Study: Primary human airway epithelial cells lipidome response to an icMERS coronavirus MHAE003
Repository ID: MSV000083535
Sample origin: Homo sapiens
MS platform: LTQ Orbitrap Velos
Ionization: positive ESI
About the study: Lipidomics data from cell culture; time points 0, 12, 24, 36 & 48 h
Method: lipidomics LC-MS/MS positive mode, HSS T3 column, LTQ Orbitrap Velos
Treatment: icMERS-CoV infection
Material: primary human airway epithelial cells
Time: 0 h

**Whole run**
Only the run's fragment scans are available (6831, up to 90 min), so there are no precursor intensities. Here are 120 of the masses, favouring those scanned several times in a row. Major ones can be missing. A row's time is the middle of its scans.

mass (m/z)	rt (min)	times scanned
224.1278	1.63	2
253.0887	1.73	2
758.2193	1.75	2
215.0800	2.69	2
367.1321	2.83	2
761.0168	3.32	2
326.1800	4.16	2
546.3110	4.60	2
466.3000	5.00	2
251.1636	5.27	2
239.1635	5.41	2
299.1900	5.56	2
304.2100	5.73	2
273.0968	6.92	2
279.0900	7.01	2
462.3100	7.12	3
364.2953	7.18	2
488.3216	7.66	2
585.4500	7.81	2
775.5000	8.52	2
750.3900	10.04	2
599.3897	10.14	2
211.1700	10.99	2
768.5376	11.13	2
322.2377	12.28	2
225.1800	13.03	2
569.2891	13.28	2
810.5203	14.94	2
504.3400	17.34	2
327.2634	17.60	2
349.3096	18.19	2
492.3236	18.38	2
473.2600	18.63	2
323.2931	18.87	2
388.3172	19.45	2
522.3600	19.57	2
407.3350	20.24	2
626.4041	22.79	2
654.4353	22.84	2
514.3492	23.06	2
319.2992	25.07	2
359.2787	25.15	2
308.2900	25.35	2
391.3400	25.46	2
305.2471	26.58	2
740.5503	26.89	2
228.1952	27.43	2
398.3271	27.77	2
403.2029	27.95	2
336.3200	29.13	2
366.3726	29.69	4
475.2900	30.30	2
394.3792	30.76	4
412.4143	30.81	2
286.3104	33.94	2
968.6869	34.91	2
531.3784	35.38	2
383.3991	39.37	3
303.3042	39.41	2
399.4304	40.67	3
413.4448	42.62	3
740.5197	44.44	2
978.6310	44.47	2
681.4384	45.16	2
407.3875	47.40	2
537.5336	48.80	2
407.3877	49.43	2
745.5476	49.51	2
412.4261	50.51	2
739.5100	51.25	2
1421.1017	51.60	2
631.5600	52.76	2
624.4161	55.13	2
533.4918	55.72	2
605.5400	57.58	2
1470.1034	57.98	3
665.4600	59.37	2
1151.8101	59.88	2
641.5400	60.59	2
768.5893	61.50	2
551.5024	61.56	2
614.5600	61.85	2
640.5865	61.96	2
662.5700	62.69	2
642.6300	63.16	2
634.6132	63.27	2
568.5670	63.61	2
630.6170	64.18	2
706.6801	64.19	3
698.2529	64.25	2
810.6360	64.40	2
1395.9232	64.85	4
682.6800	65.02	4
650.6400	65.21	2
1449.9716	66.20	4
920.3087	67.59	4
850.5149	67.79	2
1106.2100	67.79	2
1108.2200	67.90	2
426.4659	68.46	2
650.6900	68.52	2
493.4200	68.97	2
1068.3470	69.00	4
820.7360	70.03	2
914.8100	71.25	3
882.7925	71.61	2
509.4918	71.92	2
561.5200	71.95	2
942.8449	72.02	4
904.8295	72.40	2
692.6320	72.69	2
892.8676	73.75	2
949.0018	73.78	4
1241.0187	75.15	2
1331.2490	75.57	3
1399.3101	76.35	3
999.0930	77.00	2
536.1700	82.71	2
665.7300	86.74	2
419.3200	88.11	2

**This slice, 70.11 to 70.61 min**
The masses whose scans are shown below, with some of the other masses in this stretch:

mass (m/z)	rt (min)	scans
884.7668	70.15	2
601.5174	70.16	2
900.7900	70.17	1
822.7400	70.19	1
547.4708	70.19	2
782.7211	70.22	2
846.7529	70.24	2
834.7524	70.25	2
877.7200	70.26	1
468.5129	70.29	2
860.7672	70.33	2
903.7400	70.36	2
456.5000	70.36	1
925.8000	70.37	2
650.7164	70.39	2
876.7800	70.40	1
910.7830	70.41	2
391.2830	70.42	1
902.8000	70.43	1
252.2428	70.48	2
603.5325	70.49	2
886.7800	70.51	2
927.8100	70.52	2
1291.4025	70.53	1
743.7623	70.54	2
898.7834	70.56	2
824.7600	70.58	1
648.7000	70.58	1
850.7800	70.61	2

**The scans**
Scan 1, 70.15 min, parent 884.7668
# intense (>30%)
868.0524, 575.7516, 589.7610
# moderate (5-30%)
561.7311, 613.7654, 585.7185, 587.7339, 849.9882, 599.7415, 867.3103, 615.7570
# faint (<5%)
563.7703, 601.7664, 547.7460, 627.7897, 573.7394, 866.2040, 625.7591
Ion formula probably C56H102NO6+.

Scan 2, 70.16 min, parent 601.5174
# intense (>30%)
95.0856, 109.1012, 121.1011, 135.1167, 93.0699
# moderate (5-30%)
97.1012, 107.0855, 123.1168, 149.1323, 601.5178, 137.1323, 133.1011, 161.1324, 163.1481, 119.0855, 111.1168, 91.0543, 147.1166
Ion C39H69O4+, likely [M+H-H2O]+ of C39H70O5; structure open. (p = 0.84).
Peak assignments:
- 601.5178 precursor
- 163.1481 C12H19+
- 161.1324 C12H17+
- 149.1323 C11H17+
- 147.1166 C11H15+
- 137.1323 C10H17+
- 135.1167 C10H15+
- 133.1011 C10H13+
- 123.1168 C9H15+
- 121.1011 C9H13+
- 119.0855 C9H11+
- 111.1168 C8H15+
- 109.1012 C8H13+
- 107.0855 C8H11+
- 97.1012 C7H13+
- 95.0856 C7H11+
- 93.0699 C7H9+
- 91.0543 C7H7+

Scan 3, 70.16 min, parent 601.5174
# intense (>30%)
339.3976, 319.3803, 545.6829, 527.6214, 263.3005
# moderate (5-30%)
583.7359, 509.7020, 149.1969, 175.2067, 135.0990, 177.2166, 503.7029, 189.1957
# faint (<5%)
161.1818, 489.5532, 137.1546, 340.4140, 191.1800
Ion formula probably C39H69O4+. A better scan would help confirm this.

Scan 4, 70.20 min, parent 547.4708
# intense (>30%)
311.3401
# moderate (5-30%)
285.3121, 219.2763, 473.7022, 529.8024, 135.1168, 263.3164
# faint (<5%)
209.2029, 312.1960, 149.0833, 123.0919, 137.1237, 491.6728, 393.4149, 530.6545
The ion is C35H63O4+. A better scan would help confirm this.

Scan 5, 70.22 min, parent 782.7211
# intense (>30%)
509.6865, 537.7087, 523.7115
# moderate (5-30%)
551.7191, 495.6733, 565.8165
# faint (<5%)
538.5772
Ion formula probably C48H96NO6+.

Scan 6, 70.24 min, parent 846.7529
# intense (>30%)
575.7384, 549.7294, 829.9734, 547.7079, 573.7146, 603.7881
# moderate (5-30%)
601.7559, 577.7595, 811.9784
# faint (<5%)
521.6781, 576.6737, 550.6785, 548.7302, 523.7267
Ion formula probably C53H100NO6+.

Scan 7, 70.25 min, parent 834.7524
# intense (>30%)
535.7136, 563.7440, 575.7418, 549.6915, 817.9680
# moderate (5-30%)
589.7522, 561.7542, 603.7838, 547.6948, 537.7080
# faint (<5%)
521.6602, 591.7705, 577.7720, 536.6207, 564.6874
Ion formula probably C52H100NO6+.

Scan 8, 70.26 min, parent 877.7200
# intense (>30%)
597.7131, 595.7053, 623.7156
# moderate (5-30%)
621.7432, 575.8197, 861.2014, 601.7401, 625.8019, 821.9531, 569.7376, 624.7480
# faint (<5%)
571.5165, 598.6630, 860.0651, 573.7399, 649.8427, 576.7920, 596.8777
Ion formula probably C55H98NaO6+. A better scan would help confirm this.

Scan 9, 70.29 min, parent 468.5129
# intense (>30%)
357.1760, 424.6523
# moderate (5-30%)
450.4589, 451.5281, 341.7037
The ion is C31H66NO+. A better scan would help confirm this.

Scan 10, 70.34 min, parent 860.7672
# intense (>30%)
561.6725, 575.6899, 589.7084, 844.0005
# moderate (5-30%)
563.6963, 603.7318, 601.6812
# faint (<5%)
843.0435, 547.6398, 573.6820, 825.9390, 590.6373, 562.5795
The ion is C54H102NO6+. A better scan would help confirm this.

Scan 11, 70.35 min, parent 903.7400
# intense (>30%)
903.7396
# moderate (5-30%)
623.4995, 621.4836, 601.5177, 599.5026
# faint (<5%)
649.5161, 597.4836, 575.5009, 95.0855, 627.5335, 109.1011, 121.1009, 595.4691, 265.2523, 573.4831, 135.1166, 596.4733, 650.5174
Ion C57H100NaO6+, likely [M+Na]+ of C57H100O6; structure open. (p = 0.93). Class: Glycerolipids.
Peak assignments:
- 903.7396 precursor
- 623.4995 C39H68NaO4+
- 621.4836 C39H66NaO4+
- 597.4836 C37H66NaO4+
- 573.4831 C35H66NaO4+
- 265.2523 C18H33O+
- 135.1166 C10H15+
- 121.1009 C9H13+
- 109.1011 C8H13+
- 95.0855 C7H11+

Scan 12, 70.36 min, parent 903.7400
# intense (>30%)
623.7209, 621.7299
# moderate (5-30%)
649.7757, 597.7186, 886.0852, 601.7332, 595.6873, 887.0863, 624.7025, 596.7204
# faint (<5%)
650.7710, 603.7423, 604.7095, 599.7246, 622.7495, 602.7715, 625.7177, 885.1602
The ion is C57H100NaO6+. A better scan would help confirm this.

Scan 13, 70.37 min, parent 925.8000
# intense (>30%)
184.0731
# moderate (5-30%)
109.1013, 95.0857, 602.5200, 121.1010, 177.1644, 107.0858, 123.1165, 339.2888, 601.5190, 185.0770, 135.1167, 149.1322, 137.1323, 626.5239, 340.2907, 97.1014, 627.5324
By mass alone: 149.1322 C11H17+, 137.1323 C10H17+, 135.1167 C10H15+, 123.1165 C9H15+, 121.1010 C9H13+, 109.1013 C8H13+, 107.0858 C8H11+, 97.1014 C7H13+, 95.0857 C7H11+.

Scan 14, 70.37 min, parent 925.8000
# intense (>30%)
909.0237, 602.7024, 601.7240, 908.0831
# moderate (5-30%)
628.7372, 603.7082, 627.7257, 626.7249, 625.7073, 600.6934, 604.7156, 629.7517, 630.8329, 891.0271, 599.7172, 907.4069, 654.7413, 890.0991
Ion formula probably C59H106NO6+. What was isolated is the M+1 isotope of that ion.

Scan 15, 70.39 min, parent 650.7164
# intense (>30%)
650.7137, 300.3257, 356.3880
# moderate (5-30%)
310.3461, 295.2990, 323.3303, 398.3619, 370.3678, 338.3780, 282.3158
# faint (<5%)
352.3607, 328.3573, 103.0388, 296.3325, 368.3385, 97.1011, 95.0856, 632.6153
Formula candidates: C44H92NO+ 0.64. Assuming C44H92NO+: fragments: 356.3880 C23H50NO+, 338.3780 C23H48N+, 328.3573 C21H46NO+, 323.3303 C22H43O+, 310.3461 C21H44N+, 300.3257 C19H42NO+, 296.3325 C20H42N+, 295.2990 C20H39O+, 282.3158 C19H40N+, 97.1011 C7H13+, 95.0856 C7H11+.

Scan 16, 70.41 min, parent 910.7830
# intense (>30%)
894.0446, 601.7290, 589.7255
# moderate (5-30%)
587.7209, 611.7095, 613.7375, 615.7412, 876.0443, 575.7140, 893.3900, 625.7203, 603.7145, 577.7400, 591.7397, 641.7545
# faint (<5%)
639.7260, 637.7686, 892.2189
Ion formula probably C58H104NO6+.

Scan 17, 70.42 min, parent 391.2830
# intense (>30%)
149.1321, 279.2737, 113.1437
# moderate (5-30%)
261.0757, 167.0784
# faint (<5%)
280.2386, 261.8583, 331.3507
Ion formula probably C24H39O4+. Some main peaks are unassigned, so the spectrum may be mixed.

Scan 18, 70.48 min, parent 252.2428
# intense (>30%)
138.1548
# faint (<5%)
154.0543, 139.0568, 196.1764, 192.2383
The ion is C15H30N3+. A better scan would help confirm this. Some main peaks are unassigned, so the spectrum may be mixed.

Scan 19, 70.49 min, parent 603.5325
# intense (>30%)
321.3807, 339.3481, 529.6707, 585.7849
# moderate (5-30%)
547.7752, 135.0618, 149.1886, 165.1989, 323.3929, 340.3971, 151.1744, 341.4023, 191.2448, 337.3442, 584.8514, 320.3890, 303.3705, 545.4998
The ion is C39H71O4+. A better scan would help confirm this.

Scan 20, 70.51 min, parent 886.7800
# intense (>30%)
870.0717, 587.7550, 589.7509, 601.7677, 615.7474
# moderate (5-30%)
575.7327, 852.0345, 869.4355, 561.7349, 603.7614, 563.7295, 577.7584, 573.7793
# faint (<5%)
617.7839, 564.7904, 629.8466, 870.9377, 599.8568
Ion formula probably C56H104NO6+. A better scan would help confirm this.

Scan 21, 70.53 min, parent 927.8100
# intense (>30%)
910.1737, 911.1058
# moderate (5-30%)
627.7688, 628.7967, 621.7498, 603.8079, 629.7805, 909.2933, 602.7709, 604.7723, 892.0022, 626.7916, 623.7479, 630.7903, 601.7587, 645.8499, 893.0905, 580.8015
The ion is C58H107N2O6+. This ion alone may not settle the call.

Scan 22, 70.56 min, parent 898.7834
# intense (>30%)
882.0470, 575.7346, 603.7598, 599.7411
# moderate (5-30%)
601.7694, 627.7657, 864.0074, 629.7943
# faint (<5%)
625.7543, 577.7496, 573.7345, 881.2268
Ion formula probably C57H104NO6+.

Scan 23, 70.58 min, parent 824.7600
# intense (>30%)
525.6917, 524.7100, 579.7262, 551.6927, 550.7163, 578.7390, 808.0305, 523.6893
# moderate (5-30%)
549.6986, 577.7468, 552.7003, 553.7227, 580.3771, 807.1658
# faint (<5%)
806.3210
Ion formula probably C51H100NO6+. What was isolated is the M+2 isotope of that ion.

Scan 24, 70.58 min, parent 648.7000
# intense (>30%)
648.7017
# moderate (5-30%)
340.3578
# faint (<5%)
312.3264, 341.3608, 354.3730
[M+H]+ of C44H89NO; a weak lead is N-docosyldocosanamide, CCCCCCCCCCCCCCCCCCCCCCNC(=O)CCCCCCCCCCCCCCCCCCCCC or something close to it. (p = 0.51).
Peak assignments:
- 648.7017 precursor
- 354.3730 C23H48NO+
- 340.3578 C22H46NO+
- 312.3264 C20H42NO+

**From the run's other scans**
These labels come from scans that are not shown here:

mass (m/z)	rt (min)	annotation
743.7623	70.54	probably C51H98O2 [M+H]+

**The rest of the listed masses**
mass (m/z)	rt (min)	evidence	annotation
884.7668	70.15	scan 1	tentatively C56H102NO6+
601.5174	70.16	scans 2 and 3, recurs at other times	probably C39H70O5 [M+H-H2O]+ (perhaps background, or a peak's tail)
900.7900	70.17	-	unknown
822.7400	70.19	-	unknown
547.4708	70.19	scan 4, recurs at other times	probably C35H63O4+ (perhaps background, or a peak's tail)
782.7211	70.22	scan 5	tentatively C48H96NO6+
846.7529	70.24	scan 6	tentatively C53H100NO6+
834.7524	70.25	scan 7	tentatively C52H100NO6+
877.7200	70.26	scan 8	tentatively C55H98NaO6+
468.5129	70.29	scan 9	probably C31H66NO+
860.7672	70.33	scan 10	probably C54H102NO6+
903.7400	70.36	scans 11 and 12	probably C57H100O6 [M+Na]+
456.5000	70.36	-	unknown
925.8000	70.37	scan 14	perhaps an isotope peak of C59H106NO6+
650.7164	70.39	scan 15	unknown
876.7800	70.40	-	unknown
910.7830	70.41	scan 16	tentatively C58H104NO6+
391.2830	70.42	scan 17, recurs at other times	tentatively C24H39O4+ (the spectrum may be mixed) (perhaps background, or a peak's tail)
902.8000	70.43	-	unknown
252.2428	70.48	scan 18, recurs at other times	probably C15H30N3+ (the spectrum may be mixed) (perhaps background, or a peak's tail)
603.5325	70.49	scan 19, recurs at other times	probably C39H71O4+ (perhaps background, or a peak's tail)
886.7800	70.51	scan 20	tentatively C56H104NO6+
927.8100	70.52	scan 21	probably C58H107N2O6+
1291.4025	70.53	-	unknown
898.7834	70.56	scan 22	tentatively C57H104NO6+
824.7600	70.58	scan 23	perhaps an isotope peak of C51H100NO6+
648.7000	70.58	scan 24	tentatively N-docosyldocosanamide or an isomer, C44H89NO [M+H]+
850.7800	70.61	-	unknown